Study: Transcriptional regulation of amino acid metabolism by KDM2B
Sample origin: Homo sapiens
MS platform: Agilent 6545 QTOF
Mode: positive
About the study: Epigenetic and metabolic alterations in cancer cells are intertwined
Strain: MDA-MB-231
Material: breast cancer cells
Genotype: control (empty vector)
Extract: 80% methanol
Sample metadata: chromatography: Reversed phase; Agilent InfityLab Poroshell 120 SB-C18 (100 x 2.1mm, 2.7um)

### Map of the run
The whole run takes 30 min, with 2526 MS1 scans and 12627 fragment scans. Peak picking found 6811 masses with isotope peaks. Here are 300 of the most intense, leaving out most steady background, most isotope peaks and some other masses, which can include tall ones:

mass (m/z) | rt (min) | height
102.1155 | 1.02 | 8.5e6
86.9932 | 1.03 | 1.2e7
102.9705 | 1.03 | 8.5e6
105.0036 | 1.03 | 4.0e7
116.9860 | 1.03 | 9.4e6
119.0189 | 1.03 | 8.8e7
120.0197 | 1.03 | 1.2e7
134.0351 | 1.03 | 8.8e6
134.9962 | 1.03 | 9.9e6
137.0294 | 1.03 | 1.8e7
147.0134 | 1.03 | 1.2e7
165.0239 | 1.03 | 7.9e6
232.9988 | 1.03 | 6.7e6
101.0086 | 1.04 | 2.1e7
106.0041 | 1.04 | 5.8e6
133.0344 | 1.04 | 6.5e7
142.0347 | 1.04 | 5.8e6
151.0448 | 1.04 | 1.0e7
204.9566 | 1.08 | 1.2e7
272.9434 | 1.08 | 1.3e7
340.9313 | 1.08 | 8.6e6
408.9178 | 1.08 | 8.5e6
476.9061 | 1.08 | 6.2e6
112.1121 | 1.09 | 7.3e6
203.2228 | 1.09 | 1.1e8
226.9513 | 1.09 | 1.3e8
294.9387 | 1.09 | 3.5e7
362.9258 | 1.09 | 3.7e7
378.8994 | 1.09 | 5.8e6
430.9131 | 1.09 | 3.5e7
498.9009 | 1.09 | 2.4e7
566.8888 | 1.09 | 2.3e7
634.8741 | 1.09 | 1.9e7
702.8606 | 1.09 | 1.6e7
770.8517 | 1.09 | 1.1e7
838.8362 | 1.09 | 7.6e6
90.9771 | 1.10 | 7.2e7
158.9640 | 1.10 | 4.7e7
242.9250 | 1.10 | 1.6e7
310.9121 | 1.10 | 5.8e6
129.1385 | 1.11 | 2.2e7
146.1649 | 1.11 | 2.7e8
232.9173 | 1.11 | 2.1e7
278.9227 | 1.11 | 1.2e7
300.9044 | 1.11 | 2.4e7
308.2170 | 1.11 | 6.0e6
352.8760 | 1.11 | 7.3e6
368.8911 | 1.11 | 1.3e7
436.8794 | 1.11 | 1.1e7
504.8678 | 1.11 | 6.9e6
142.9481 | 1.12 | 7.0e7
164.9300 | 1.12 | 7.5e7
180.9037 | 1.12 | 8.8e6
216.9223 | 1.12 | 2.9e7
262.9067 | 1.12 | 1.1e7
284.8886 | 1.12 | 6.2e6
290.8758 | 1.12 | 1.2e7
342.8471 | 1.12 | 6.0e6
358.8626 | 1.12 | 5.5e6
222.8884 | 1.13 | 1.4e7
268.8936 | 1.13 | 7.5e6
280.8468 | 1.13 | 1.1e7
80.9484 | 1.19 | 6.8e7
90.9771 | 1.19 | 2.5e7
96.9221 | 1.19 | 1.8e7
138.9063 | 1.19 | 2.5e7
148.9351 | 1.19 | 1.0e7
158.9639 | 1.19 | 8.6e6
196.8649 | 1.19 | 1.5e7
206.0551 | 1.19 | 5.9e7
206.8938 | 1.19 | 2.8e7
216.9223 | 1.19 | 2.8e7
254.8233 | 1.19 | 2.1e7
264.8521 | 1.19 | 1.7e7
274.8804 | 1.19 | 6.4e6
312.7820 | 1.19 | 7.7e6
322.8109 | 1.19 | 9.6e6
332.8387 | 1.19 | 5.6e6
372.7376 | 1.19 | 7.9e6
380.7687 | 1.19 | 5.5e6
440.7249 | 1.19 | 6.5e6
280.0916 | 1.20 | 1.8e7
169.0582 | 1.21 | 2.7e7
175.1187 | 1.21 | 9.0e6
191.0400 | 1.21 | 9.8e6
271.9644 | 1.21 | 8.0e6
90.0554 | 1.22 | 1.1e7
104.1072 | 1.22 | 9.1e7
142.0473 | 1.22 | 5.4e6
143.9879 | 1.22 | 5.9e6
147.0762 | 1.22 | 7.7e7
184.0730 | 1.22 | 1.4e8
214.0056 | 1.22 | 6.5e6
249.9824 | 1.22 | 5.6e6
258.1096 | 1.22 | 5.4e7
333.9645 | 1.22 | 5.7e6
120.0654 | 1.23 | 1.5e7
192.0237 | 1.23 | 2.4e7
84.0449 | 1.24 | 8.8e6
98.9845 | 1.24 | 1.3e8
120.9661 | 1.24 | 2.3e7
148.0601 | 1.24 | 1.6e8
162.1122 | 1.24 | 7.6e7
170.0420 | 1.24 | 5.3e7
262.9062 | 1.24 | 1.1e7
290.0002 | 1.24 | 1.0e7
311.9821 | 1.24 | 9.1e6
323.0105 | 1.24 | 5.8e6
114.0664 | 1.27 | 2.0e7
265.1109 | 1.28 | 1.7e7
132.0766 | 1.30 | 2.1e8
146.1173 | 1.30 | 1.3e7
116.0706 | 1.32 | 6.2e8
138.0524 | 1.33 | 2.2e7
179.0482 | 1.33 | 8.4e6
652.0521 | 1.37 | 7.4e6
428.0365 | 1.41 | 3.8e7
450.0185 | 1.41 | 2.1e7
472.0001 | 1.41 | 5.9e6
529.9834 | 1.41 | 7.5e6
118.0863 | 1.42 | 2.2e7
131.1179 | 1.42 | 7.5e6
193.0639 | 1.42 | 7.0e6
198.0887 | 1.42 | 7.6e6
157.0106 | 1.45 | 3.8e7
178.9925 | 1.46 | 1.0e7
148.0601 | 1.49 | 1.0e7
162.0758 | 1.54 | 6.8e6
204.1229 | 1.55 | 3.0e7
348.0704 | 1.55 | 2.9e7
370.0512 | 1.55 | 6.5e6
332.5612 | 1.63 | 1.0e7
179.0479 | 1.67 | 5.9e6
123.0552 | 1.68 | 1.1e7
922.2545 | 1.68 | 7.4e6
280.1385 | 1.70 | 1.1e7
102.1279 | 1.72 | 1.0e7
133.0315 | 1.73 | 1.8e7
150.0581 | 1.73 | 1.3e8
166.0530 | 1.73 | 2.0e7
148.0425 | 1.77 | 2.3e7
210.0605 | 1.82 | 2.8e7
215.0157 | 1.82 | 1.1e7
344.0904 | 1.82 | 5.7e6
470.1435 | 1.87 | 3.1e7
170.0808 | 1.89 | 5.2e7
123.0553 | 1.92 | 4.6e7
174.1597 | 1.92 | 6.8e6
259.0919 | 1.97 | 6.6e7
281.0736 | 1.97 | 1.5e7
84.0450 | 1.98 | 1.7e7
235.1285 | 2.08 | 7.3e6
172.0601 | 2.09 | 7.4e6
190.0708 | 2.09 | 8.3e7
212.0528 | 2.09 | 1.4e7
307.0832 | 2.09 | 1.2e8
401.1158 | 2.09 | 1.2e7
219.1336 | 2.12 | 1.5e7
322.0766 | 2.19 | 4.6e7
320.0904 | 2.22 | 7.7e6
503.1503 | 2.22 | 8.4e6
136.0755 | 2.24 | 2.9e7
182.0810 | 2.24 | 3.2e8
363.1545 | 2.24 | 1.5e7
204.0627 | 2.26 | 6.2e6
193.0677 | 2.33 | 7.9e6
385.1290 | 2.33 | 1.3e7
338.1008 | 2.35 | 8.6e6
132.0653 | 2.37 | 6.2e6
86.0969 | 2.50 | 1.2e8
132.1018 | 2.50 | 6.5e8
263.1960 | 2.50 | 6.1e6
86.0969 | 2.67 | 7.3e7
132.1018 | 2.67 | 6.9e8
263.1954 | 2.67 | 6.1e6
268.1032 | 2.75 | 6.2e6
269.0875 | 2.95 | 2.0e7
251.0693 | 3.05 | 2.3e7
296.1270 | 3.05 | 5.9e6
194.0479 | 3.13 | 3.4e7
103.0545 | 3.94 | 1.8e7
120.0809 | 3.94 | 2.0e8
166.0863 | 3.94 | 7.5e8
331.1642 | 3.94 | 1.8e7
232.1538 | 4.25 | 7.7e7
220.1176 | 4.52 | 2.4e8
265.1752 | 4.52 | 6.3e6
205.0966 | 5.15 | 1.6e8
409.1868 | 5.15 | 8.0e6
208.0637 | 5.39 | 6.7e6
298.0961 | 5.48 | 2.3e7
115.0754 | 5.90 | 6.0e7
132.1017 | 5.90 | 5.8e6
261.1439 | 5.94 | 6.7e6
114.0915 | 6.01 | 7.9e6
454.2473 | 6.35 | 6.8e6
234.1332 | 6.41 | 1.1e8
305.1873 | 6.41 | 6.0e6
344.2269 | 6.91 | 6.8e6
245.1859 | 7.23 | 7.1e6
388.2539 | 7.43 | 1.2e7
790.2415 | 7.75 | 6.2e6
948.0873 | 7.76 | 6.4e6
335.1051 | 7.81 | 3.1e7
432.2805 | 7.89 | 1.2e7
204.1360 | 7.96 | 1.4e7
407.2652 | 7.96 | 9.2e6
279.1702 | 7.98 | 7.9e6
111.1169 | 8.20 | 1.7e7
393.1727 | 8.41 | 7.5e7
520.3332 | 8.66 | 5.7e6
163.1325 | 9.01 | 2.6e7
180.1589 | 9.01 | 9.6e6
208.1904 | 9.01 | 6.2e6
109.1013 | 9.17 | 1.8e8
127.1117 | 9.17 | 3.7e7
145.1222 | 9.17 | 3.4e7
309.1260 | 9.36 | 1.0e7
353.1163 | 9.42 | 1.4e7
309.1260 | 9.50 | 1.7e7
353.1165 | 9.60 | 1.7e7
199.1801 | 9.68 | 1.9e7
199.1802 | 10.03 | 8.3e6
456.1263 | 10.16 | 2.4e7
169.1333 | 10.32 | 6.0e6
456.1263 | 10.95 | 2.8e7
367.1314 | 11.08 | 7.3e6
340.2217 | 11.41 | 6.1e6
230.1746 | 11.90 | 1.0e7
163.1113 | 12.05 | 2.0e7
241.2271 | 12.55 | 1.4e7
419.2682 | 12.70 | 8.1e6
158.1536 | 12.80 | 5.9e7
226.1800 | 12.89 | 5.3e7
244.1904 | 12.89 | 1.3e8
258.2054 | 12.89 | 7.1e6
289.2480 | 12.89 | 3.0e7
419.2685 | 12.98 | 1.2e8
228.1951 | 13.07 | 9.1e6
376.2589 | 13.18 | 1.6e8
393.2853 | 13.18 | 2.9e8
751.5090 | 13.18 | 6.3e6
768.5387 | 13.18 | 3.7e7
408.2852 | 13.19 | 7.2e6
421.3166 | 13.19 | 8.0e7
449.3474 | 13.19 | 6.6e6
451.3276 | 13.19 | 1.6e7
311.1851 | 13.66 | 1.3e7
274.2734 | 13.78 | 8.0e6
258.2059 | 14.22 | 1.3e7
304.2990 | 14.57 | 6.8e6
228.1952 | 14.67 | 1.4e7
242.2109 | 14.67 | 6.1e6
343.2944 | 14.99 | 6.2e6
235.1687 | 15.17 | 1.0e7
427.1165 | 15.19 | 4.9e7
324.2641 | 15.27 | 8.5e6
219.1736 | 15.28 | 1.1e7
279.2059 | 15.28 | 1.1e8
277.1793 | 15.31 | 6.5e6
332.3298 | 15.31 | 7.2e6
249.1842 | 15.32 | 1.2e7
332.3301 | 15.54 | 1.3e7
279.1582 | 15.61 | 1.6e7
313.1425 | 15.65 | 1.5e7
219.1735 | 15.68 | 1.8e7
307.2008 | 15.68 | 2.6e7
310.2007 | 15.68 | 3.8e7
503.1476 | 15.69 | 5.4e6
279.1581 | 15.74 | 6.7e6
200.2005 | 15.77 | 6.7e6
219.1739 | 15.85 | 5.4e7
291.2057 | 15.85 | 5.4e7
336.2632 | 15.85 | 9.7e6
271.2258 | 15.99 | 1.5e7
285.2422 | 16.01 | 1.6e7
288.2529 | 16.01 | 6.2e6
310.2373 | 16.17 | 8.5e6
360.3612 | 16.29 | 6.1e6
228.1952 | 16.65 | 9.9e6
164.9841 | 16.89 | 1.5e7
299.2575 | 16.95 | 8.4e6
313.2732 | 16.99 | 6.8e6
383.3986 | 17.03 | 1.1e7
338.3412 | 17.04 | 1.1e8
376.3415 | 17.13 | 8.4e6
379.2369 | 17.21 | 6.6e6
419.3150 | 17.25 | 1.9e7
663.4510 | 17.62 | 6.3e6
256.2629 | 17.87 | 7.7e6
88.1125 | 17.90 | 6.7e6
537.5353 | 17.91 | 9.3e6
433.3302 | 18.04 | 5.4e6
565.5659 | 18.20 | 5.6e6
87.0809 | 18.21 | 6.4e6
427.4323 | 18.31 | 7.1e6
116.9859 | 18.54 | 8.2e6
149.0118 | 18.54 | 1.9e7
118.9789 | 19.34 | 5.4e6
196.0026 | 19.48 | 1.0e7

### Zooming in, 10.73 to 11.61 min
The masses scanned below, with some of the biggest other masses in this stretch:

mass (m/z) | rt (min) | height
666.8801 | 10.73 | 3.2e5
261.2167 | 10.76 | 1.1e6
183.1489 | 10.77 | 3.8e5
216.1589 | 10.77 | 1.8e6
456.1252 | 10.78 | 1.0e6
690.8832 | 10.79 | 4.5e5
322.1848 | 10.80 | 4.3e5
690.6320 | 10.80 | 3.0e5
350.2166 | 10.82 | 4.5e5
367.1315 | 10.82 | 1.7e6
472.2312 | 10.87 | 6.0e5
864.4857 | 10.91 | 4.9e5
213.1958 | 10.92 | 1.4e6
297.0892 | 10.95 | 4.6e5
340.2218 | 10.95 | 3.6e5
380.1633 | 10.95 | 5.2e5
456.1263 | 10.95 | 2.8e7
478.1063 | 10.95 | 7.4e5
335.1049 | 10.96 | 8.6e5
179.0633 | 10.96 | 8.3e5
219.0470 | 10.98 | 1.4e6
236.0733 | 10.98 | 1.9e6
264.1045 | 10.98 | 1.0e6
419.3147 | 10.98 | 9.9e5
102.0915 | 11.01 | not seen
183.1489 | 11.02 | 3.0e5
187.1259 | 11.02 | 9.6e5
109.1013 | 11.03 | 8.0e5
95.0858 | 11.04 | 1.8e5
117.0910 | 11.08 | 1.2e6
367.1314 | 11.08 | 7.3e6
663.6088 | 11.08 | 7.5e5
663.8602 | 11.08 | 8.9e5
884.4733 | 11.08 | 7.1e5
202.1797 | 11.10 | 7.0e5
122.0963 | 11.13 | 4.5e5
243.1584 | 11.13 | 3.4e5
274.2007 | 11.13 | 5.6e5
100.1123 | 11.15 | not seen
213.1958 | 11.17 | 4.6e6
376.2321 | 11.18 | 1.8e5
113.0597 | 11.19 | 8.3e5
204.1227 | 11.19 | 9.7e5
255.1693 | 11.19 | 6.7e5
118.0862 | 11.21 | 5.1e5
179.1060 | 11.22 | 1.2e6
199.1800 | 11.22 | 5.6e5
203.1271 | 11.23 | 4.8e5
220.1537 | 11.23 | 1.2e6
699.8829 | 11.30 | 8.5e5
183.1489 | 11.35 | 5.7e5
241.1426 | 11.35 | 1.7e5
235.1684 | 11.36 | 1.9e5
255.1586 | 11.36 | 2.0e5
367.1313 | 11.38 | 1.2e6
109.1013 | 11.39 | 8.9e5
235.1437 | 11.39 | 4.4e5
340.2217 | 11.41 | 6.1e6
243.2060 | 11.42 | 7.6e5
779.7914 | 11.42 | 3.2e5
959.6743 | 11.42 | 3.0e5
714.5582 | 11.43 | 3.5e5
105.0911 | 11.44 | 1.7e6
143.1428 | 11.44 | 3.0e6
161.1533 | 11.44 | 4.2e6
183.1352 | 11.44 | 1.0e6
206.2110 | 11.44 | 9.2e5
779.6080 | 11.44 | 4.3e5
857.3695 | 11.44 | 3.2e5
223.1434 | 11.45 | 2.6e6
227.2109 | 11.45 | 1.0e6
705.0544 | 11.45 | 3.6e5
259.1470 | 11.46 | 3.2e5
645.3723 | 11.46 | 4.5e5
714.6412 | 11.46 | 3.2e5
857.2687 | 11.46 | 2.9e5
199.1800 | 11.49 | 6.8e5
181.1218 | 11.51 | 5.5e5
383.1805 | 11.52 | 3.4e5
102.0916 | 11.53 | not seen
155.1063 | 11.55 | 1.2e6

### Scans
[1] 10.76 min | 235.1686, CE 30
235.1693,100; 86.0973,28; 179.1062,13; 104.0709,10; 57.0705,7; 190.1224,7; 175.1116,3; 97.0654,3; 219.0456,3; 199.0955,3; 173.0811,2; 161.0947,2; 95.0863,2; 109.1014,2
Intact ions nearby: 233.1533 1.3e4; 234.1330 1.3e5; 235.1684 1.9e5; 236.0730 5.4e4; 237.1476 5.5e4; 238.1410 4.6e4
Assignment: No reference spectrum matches. No formula scored well. Mass differences fit C4H8 to 179.1062. Fragments with one fitting formula: 109.1014 C8H13+, 97.0654 C6H9O+, 95.0863 C7H11+, 86.0973 C5H12N+, 57.0705 C4H9+. Often a marker: 86.0973 (leucine or isoleucine immonium); isomers are possible.

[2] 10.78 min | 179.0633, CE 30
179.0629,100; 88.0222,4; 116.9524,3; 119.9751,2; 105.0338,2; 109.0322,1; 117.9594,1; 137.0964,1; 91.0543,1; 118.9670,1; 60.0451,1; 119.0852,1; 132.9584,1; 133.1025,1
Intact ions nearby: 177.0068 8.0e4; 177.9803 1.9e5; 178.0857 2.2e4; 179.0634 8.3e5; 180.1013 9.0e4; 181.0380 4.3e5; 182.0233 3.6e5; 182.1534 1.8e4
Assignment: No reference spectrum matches. No formula scored well. Fragments with one fitting formula: 91.0543 C7H7+. Often a marker: 91.0543 (benzyl or tropylium); isomers are possible.

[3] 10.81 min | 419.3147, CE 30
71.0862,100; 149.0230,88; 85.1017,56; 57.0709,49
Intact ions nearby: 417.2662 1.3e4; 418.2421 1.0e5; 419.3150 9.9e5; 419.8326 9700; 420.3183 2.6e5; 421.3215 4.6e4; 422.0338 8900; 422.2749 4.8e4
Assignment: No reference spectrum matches. No formula scored well. Fragments with one fitting formula: 85.1017 C6H13+, 71.0862 C5H11+.

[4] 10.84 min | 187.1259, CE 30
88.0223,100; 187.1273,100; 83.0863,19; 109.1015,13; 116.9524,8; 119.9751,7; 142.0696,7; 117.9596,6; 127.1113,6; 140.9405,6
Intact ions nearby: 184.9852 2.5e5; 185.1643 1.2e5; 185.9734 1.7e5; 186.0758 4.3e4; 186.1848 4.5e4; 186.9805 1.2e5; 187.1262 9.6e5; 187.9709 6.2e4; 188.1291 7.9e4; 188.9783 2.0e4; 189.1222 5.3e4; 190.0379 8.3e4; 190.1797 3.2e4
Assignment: Tentatively 3-cyclohexyl-1,1-dimethylthiourea, CN(C)C(=S)NC1CCCCC1 (C9H18N2S, [M+H]+). Confidence 0.60.
Possible structures for C9H18N2S [M+H]+ (probability): 3-cyclohexyl-1,1-dimethylthiourea, CN(C)C(=S)NC1CCCCC1 0.60; something else 0.40
Fragment ions: 187.1273: C9H19N2S+ precursor; 142.0696: C7H12NS+ (loss of C2H7N); 109.1015: C8H13+ (loss of CH6N2S); 88.0223: C3H6NS+ (loss of C6H13N); 83.0863: C6H11+

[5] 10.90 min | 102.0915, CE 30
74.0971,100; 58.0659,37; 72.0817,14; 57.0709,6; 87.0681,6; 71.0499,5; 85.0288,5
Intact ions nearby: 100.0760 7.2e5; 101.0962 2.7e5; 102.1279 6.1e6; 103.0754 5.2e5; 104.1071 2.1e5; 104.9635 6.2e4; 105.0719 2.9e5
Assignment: Composition C5H12NO+; not identified further. Confidence 1.00.
Fragment ions: 74.0971: C4H12N+ (loss of CO); 72.0817: C4H10N+ (loss of CH2O); 71.0499: C4H7O+ (loss of CH5N); 58.0659: C3H8N+ (loss of C2H4O); 57.0709: C4H9+ (loss of CH3NO)

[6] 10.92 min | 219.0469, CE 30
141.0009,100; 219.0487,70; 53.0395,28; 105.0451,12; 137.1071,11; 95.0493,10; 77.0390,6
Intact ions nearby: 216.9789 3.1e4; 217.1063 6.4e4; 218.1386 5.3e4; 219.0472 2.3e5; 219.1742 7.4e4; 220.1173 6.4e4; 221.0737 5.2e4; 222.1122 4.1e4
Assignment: [M+H]+ of C12H10O2S: Diphenylsulfone, O=S(=O)(c1ccccc1)c1ccccc1. Confidence 0.92. Class: Benzene and substituted derivatives.
Possible structures for C12H10O2S [M+H]+ (probability): Diphenylsulfone, O=S(=O)(c1ccccc1)c1ccccc1 0.92; something else 0.08
Fragment ions: 219.0487: C12H11O2S+ precursor; 141.0009: C6H5O2S+ (loss of C6H6); 95.0493: C6H7O+; 77.0390: C6H5+ phenyl; 53.0395: C4H5+

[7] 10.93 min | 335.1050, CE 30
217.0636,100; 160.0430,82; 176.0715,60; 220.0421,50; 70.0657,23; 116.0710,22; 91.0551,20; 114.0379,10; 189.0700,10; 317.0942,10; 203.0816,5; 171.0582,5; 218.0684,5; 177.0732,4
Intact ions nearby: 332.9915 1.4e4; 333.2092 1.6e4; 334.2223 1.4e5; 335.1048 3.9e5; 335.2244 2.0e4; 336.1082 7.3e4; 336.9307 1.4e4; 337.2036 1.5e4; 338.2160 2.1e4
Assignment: Penicillin G, C16H18N2O4S, [M+H]+, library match (level 2). SMILES S1C2C(NC(=O)Cc3ccccc3)C(=O)N2C(C(=O)O)C1(C)C. (Organic acids and derivatives / Carboxylic acids and derivatives).
Fragment ions: 203.0816: C11H11N2O2+; 176.0715: C10H10NO2+; 160.0430: C6H10NO2S+; 116.0710: C5H10NO2+; 114.0379: C5H8NS+; 91.0551: C7H7+ benzyl/tropylium; 70.0657: C4H8N+

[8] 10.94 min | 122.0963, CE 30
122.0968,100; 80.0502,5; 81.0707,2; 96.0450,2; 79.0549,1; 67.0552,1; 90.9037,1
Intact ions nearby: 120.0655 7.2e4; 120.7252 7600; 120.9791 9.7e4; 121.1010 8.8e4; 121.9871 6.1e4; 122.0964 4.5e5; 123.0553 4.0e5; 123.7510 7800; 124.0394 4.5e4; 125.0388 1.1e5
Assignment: Composition C8H12N+; not identified further. Confidence 0.99.
Fragment ions: 122.0968: C8H12N+ precursor; 81.0707: C6H9+ (loss of C2H3N); 80.0502: C5H6N+ (loss of C3H6); 79.0549: C6H7+ (loss of C2H5N); 67.0552: C5H7+ (loss of C3H5N)

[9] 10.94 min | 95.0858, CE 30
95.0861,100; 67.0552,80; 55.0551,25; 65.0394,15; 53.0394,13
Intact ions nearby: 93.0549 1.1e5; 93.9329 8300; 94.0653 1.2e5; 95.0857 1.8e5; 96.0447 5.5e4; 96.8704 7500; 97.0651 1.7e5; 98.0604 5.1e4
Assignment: Composition C7H11+; not identified further. Confidence 1.00.
Fragment ions: 95.0861: C7H11+ precursor; 67.0552: C5H7+ (loss of C2H4); 65.0394: C5H5+ (loss of C2H6); 55.0551: C4H7+ (loss of C3H4); 53.0394: C4H5+ (loss of C3H6)

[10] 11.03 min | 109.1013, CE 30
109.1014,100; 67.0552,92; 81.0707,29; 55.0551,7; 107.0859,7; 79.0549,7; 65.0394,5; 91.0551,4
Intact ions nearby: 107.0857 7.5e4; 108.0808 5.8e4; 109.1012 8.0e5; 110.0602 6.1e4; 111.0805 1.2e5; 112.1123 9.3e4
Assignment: Composition C8H13+; not identified further. Confidence 1.00.
Fragment ions: 109.1014: C8H13+ precursor; 81.0707: C6H9+ (loss of C2H4); 79.0549: C6H7+ (loss of C2H6); 67.0552: C5H7+ (loss of C3H6); 65.0394: C5H5+ (loss of C3H8); 55.0551: C4H7+ (loss of C4H6)

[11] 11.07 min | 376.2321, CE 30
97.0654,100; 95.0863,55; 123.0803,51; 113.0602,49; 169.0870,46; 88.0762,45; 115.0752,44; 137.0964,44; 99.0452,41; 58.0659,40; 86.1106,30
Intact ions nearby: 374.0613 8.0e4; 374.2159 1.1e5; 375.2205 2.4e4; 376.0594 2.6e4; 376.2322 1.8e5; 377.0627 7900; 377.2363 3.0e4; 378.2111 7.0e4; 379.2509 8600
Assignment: Ion formula probably C18H34NO7+. Confidence 0.83.
Fragment ions: 169.0870: C9H13O3+; 137.0964: C9H13O+; 123.0803: C8H11O+; 115.0752: C6H11O2+; 113.0602: C6H9O2+; 99.0452: C5H7O2+; 97.0654: C6H9O+; 95.0863: C7H11+

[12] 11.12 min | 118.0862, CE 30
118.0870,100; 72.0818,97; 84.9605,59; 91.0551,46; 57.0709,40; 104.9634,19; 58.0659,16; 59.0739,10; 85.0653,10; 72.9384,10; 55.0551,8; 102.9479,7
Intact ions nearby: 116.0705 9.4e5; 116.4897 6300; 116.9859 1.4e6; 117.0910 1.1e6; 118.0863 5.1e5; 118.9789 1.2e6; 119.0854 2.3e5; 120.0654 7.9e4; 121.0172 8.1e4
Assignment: Composition C5H12NO2+; not identified further. Confidence 1.00. Class: Carboxylic acids and derivatives.
Fragment ions: 118.0870: C5H12NO2+ precursor; 72.0818: C4H10N+ (loss of CH2O2); 58.0659: C3H8N+ (loss of C2H4O2); 57.0709: C4H9+ (loss of CH3NO2); 55.0551: C4H7+ (loss of CH5NO2)

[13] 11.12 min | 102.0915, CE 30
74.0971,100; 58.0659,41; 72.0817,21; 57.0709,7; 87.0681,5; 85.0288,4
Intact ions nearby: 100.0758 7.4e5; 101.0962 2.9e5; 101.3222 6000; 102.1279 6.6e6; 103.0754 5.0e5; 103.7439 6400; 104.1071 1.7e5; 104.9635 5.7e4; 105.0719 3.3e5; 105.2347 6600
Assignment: Composition C5H12NO+; not identified further. Confidence 0.94.
Fragment ions: 74.0971: C4H12N+ (loss of CO); 72.0817: C4H10N+ (loss of CH2O); 58.0659: C3H8N+ (loss of C2H4O); 57.0709: C4H9+ (loss of CH3NO)

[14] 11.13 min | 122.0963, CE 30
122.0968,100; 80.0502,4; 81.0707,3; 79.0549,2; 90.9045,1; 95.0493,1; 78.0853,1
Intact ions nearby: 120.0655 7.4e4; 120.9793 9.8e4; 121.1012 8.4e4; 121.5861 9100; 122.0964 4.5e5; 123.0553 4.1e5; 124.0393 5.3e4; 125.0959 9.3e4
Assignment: Composition C8H12N+; not identified further. Confidence 0.95.
Fragment ions: 122.0968: C8H12N+ precursor; 81.0707: C6H9+ (loss of C2H3N); 80.0502: C5H6N+ (loss of C3H6); 79.0549: C6H7+ (loss of C2H5N)

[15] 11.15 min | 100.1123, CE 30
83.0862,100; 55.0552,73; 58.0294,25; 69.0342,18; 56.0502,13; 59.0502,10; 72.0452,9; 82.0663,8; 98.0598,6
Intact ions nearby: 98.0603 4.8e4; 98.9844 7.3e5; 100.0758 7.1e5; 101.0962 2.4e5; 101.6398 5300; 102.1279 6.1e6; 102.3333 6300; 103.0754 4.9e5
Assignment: Ion C6H14N+, likely [M+H]+ of C6H13N; structure open. Confidence 0.95.
Possible structures for C6H13N [M+H]+ (probability): Cyclohexylamine, NC1CCCCC1 0.27; something else 0.73
Fragment ions: 83.0862: C6H11+ (loss of NH3); 56.0502: C3H6N+ (loss of C3H8); 55.0552: C4H7+ (loss of C2H7N)

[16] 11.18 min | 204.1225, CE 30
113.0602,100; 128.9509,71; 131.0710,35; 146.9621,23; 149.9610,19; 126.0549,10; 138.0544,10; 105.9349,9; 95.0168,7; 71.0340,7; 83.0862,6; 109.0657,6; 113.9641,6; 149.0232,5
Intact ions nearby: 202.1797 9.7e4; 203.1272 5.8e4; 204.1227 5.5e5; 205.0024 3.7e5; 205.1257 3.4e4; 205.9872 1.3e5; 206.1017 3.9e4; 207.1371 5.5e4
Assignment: Ion C9H18NO4+, likely [M+NH4]+ of C9H14O4; structure open. Confidence 0.95.
Fragment ions: 131.0710: C6H11O3+ (loss of C3H7NO); 113.0602: C6H9O2+ (loss of C3H9NO2); 109.0657: C7H9O+; 83.0862: C6H11+

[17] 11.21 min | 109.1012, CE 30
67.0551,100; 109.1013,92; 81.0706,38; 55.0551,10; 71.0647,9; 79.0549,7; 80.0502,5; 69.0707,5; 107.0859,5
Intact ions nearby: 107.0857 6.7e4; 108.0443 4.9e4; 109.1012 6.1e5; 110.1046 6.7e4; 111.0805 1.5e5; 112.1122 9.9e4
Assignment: Composition C8H13+; not identified further. Confidence 1.00.
Fragment ions: 109.1013: C8H13+ precursor; 81.0706: C6H9+ (loss of C2H4); 79.0549: C6H7+ (loss of C2H6); 69.0707: C5H9+ (loss of C3H4); 67.0551: C5H7+ (loss of C3H6); 55.0551: C4H7+ (loss of C4H6)

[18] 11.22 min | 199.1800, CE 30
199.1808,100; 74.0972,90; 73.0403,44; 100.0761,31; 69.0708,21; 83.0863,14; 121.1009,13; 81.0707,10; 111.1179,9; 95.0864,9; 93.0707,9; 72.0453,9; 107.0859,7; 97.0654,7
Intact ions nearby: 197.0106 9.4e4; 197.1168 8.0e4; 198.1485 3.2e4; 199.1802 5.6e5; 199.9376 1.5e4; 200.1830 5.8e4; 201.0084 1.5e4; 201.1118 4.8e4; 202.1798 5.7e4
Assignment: Ion C11H23N2O+, likely [M+H]+ of C11H22N2O; structure open. Confidence 0.90.
Possible structures for C11H22N2O [M+H]+ (probability): 3-cyclohexyl-1,1-diethylurea, CCN(CC)C(=O)NC1CCCCC1 0.10; something else 0.90
Fragment ions: 199.1808: C11H23N2O+ precursor; 121.1009: C9H13+; 111.1179: C8H15+ (loss of C3H8N2O); 107.0859: C8H11+; 100.0761: C5H10NO+ (loss of C6H13N); 97.0654: C6H9O+; 95.0864: C7H11+; 93.0707: C7H9+; 83.0863: C6H11+; 81.0707: C6H9+; 74.0972: C4H12N+; 73.0403: C2H5N2O+; 72.0453: C3H6NO+; 69.0708: C5H9+

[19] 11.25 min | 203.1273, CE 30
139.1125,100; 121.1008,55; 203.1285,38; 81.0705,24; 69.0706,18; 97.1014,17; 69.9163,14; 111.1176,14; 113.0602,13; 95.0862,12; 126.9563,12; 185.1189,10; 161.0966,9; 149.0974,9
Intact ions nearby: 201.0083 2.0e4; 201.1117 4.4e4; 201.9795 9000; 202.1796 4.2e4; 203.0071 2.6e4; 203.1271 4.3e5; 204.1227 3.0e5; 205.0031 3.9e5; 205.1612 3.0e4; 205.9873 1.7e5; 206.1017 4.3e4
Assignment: Ion C10H19O4+, likely [M+H]+ of C10H18O4; structure open. Confidence 0.96.
Possible structures for C10H18O4 [M+H]+ (probability): Sebacic acid, O=C(O)CCCCCCCCC(=O)O 0.11; something else 0.89
Fragment ions: 203.1285: C10H19O4+ precursor; 149.0974: C10H13O+ (loss of 3 H2O); 139.1125: C9H15O+ (loss of CH2O2 + H2O); 121.1008: C9H13+; 113.0602: C6H9O2+ (loss of C4H10O2); 111.1176: C8H15+ (loss of C2H4O4); 97.1014: C7H13+; 95.0862: C7H11+; 81.0705: C6H9+; 69.0706: C5H9+

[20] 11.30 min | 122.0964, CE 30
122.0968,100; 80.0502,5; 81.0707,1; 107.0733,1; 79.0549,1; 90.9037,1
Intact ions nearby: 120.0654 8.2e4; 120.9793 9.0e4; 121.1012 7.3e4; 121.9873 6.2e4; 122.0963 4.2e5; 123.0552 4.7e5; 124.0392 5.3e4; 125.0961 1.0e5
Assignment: Composition C8H12N+; not identified further. Confidence 0.99. Class: Pyridines and derivatives.
Fragment ions: 122.0968: C8H12N+ precursor; 107.0733: C7H9N+•; 81.0707: C6H9+ (loss of C2H3N); 80.0502: C5H6N+ (loss of C3H6); 79.0549: C6H7+ (loss of C2H5N)

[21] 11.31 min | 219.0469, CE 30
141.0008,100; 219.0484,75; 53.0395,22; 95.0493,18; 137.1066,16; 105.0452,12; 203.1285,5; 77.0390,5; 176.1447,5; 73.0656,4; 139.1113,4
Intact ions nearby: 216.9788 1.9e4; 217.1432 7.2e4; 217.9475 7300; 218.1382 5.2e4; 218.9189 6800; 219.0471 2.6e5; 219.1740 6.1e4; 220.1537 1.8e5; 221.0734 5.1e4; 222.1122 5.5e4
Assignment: [M+H]+ of C12H10O2S: Diphenylsulfone, O=S(=O)(c1ccccc1)c1ccccc1. Confidence 0.91. Class: Benzene and substituted derivatives.
Possible structures for C12H10O2S [M+H]+ (probability): Diphenylsulfone, O=S(=O)(c1ccccc1)c1ccccc1 0.91; something else 0.09
Fragment ions: 219.0484: C12H11O2S+ precursor; 141.0008: C6H5O2S+ (loss of C6H6); 95.0493: C6H7O+; 77.0390: C6H5+ phenyl; 53.0395: C4H5+

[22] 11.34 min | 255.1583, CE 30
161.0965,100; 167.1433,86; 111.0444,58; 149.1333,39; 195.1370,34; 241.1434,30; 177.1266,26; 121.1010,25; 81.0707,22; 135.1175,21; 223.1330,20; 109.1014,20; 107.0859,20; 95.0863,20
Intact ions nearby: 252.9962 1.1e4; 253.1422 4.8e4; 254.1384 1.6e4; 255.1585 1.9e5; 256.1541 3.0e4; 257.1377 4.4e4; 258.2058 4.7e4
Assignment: Composition C14H23O4+; not identified further. Confidence 0.99.
Fragment ions: 241.1434: C13H21O4+ (loss of CH2); 223.1330: C13H19O3+ (loss of CH4O); 167.1433: C11H19O+ (loss of C3H4O3); 161.0965: C11H13O+; 149.1333: C11H17+; 135.1175: C10H15+; 121.1010: C9H13+; 111.0444: C6H7O2+; 109.1014: C8H13+; 107.0859: C8H11+; 95.0863: C7H11+; 81.0707: C6H9+

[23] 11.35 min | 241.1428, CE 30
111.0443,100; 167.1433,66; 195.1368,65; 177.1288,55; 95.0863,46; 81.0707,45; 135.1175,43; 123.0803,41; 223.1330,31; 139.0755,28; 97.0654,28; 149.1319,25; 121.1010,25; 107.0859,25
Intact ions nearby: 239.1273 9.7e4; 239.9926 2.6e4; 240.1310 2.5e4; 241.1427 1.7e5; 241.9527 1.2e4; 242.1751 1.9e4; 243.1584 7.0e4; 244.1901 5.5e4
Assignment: Comes out with scan 22, whose fragments include this mass, so it may be a piece broken off in the ion source. Without that clue: Composition C13H21O4+; not identified further. Confidence 0.97.
Fragment ions: 223.1330: C13H19O3+ (loss of H2O); 177.1288: C12H17O+ (loss of CH2O2 + H2O); 167.1433: C11H19O+ (loss of C2H2O3); 139.0755: C8H11O2+; 135.1175: C10H15+; 123.0803: C8H11O+; 121.1010: C9H13+; 111.0443: C6H7O2+; 107.0859: C8H11+; 97.0654: C6H9O+; 95.0863: C7H11+; 81.0707: C6H9+

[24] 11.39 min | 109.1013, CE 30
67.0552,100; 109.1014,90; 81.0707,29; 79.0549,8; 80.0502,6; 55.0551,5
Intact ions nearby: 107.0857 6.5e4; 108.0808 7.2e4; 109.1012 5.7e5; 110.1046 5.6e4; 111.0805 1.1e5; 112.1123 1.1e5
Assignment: Composition C8H13+; not identified further. Confidence 1.00.
Fragment ions: 109.1014: C8H13+ precursor; 81.0707: C6H9+ (loss of C2H4); 79.0549: C6H7+ (loss of C2H6); 67.0552: C5H7+ (loss of C3H6); 55.0551: C4H7+ (loss of C4H6)

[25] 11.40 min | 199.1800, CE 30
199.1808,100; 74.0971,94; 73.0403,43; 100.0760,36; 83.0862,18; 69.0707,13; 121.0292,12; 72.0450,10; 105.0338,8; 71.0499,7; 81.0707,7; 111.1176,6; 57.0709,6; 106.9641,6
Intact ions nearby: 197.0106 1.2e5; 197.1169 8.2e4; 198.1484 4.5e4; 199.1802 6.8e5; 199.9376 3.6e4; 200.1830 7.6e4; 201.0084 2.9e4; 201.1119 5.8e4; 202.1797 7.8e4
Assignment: Ion C11H23N2O+, likely [M+H]+ of C11H22N2O; structure open. Confidence 0.90.
Possible structures for C11H22N2O [M+H]+ (probability): 3-cyclohexyl-1,1-diethylurea, CCN(CC)C(=O)NC1CCCCC1 0.10; something else 0.90
Fragment ions: 199.1808: C11H23N2O+ precursor; 111.1176: C8H15+ (loss of C3H8N2O); 100.0760: C5H10NO+ (loss of C6H13N); 83.0862: C6H11+; 81.0707: C6H9+; 74.0971: C4H12N+; 73.0403: C2H5N2O+; 72.0450: C3H6NO+; 71.0499: C4H7O+; 69.0707: C5H9+; 57.0709: C4H9+

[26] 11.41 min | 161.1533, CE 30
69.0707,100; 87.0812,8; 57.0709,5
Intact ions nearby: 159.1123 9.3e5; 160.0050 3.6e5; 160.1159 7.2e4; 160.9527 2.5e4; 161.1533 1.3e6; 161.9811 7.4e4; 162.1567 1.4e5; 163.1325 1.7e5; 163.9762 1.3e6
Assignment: Ion C9H21O2+, likely [M+H]+ of C9H20O2; structure open. Confidence 0.98.
Fragment ions: 87.0812: C5H11O+ (loss of C4H10O); 69.0707: C5H9+; 57.0709: C4H9+

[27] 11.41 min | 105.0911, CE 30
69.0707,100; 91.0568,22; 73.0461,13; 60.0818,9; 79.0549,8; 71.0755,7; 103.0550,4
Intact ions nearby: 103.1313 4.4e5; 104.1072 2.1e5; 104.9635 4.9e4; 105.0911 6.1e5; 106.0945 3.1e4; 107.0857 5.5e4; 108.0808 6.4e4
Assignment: Ion C5H13O2+, likely [M+H]+ of C5H12O2; structure open. Confidence 0.94. Class: Organooxygen compounds.
Possible structures for C5H12O2 [M+H]+ (probability): neopentyl glycol, CC(C)(CO)CO 0.35; 1,5-Pentanediol, OCCCCCO 0.06; CC(O)CC(C)O 0.03; 3-methylbutane-1,2-diol, CC(C)C(O)CO 0.03; pentane-1,2-diol, CCCC(O)CO 0.03; something else 0.50
Fragment ions: 69.0707: C5H9+ (loss of 2 H2O)

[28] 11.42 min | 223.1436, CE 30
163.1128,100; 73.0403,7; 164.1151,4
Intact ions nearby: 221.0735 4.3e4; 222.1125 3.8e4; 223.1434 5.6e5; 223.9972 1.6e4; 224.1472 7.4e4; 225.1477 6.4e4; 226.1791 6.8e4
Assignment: Composition C12H19N2O2+; not identified further. Confidence 0.98. Class: Benzene and substituted derivatives.
Fragment ions: 163.1128: C11H15O+ (loss of CH4N2O); 73.0403: C2H5N2O+

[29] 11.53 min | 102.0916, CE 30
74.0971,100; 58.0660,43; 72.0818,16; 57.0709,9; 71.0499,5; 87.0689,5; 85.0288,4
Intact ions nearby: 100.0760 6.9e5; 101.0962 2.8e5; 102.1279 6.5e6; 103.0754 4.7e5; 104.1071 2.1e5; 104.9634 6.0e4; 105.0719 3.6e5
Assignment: Composition C5H12NO+; not identified further. Confidence 0.94.
Fragment ions: 74.0971: C4H12N+ (loss of CO); 72.0818: C4H10N+ (loss of CH2O); 71.0499: C4H7O+ (loss of CH5N); 58.0660: C3H8N+ (loss of C2H4O); 57.0709: C4H9+ (loss of CH3NO)

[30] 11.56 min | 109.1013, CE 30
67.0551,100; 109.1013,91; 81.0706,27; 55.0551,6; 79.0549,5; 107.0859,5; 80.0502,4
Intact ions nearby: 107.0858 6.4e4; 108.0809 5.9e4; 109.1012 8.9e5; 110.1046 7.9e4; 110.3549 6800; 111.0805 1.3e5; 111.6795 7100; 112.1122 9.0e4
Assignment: Composition C8H13+; not identified further. Confidence 1.00.
Fragment ions: 109.1013: C8H13+ precursor; 81.0706: C6H9+ (loss of C2H4); 79.0549: C6H7+ (loss of C2H6); 67.0551: C5H7+ (loss of C3H6); 55.0551: C4H7+ (loss of C4H6)

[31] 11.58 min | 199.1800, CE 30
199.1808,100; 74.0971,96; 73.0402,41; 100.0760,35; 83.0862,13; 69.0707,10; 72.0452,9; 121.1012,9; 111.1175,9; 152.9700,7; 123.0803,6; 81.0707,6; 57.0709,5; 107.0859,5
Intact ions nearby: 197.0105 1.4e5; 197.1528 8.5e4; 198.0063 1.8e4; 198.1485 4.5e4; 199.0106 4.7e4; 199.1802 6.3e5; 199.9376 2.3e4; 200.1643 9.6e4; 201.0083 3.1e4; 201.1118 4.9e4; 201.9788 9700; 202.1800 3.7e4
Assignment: Ion C11H23N2O+, likely [M+H]+ of C11H22N2O; structure open. Confidence 0.90.
Possible structures for C11H22N2O [M+H]+ (probability): 3-cyclohexyl-1,1-diethylurea, CCN(CC)C(=O)NC1CCCCC1 0.10; something else 0.90
Fragment ions: 199.1808: C11H23N2O+ precursor; 121.1012: C9H13+; 111.1175: C8H15+ (loss of C3H8N2O); 107.0859: C8H11+; 100.0760: C5H10NO+ (loss of C6H13N); 83.0862: C6H11+; 81.0707: C6H9+; 74.0971: C4H12N+; 73.0402: C2H5N2O+; 72.0452: C3H6NO+; 69.0707: C5H9+; 57.0709: C4H9+

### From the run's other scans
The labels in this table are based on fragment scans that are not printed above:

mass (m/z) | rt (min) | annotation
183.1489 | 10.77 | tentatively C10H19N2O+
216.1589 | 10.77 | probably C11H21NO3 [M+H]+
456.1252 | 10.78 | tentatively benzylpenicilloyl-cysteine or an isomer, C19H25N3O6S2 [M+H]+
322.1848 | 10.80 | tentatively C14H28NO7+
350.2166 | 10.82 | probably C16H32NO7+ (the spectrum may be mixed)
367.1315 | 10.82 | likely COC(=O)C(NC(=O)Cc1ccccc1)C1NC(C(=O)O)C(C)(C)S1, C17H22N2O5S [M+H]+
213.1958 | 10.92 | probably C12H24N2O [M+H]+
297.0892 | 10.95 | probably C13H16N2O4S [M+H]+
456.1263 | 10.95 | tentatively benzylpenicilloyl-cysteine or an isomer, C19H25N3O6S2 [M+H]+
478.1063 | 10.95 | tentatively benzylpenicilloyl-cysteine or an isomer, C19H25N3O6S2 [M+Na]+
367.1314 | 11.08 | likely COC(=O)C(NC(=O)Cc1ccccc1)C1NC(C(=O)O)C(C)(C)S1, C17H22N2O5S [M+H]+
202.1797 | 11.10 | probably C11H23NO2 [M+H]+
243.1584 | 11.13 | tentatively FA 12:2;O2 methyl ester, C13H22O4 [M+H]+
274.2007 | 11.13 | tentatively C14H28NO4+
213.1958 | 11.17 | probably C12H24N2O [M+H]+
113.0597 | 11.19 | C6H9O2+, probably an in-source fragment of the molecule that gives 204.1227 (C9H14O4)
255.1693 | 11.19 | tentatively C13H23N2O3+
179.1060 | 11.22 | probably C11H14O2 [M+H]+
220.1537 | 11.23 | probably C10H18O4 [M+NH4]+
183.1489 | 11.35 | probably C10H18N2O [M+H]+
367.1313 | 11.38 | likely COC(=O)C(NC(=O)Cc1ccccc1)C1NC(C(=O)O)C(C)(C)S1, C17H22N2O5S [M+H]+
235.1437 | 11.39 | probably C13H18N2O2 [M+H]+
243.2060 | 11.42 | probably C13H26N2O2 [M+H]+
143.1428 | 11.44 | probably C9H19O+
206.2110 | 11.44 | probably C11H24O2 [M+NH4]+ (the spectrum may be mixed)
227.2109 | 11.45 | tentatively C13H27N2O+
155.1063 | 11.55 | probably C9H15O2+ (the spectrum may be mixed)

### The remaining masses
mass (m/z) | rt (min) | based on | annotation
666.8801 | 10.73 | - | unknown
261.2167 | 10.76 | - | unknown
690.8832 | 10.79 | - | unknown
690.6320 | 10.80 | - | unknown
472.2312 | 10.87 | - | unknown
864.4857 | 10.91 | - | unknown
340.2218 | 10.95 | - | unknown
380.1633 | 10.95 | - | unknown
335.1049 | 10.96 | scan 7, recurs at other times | putatively Penicillin G, C16H18N2O4S [M+H]+ (perhaps background, or a peak's tail)
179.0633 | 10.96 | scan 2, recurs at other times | unknown (perhaps background, or a peak's tail)
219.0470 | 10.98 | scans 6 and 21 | Diphenylsulfone, C12H10O2S [M+H]+, usually a lab contaminant
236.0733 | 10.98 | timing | probably [M+NH4]+ of the molecule that gives 219.0470 (Diphenylsulfone), usually a lab contaminant
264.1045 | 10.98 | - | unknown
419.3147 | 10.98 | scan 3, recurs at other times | unknown (perhaps background, or a peak's tail)
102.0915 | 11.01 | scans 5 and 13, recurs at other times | C5H12NO+ (not in the survey scan, so doubtful) (perhaps background, or a peak's tail)
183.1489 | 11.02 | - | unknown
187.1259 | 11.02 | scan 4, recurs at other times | tentatively 3-cyclohexyl-1,1-dimethylthiourea, C9H18N2S [M+H]+ (perhaps background, or a peak's tail)
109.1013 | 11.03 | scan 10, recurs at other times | C8H13+ (perhaps background, or a peak's tail)
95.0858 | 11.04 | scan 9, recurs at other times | C7H11+ (perhaps background, or a peak's tail)
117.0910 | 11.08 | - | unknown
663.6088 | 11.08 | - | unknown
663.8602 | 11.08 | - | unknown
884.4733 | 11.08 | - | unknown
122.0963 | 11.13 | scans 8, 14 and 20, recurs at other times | C8H12N+ (perhaps background, or a peak's tail)
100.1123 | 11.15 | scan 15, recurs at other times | probably C6H13N [M+H]+ (not in the survey scan, so doubtful) (perhaps background, or a peak's tail)
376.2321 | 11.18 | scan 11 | tentatively C18H34NO7+
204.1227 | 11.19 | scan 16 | probably C9H14O4 [M+NH4]+
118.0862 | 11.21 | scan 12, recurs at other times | C5H12NO2+ (perhaps background, or a peak's tail)
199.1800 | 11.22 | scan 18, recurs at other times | probably C11H22N2O [M+H]+ (perhaps background, or a peak's tail)
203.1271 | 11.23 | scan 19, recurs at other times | probably C10H18O4 [M+H]+ (perhaps background, or a peak's tail)
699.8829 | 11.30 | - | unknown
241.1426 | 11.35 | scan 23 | C13H21O4+
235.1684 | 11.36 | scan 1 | unknown
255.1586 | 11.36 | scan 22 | C14H23O4+
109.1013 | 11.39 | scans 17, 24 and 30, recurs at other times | C8H13+ (perhaps background, or a peak's tail)
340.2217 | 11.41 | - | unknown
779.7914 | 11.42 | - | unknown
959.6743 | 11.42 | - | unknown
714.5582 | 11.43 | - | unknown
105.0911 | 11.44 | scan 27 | probably C5H12O2 [M+H]+
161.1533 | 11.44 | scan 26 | probably C9H20O2 [M+H]+
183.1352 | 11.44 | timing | probably [M+Na]+ of the molecule that gives 161.1533 (C9H20O2)
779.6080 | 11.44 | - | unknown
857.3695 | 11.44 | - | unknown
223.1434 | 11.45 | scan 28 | C12H19N2O2+
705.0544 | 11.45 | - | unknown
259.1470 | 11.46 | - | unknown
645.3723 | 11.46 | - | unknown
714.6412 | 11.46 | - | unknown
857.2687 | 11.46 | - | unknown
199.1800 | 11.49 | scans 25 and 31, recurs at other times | probably C11H22N2O [M+H]+ (perhaps background, or a peak's tail)
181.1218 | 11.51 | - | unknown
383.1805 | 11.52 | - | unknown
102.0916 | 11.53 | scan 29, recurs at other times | C5H12NO+ (not in the survey scan, so doubtful) (perhaps background, or a peak's tail)

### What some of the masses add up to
- At 10.98 min, 2 masses probably come from one molecule, Diphenylsulfone (C12H10O2S), usually a lab contaminant: 219.0470 [M+H]+ and 236.0733 [M+NH4]+.
- At 11.19 min, 2 masses probably come from one molecule, C9H14O4: 204.1227 [M+NH4]+ and 113.0597 fragment.
- At 11.44 min, 2 masses probably come from one molecule, C9H20O2: 161.1533 [M+H]+ and 183.1352 [M+Na]+.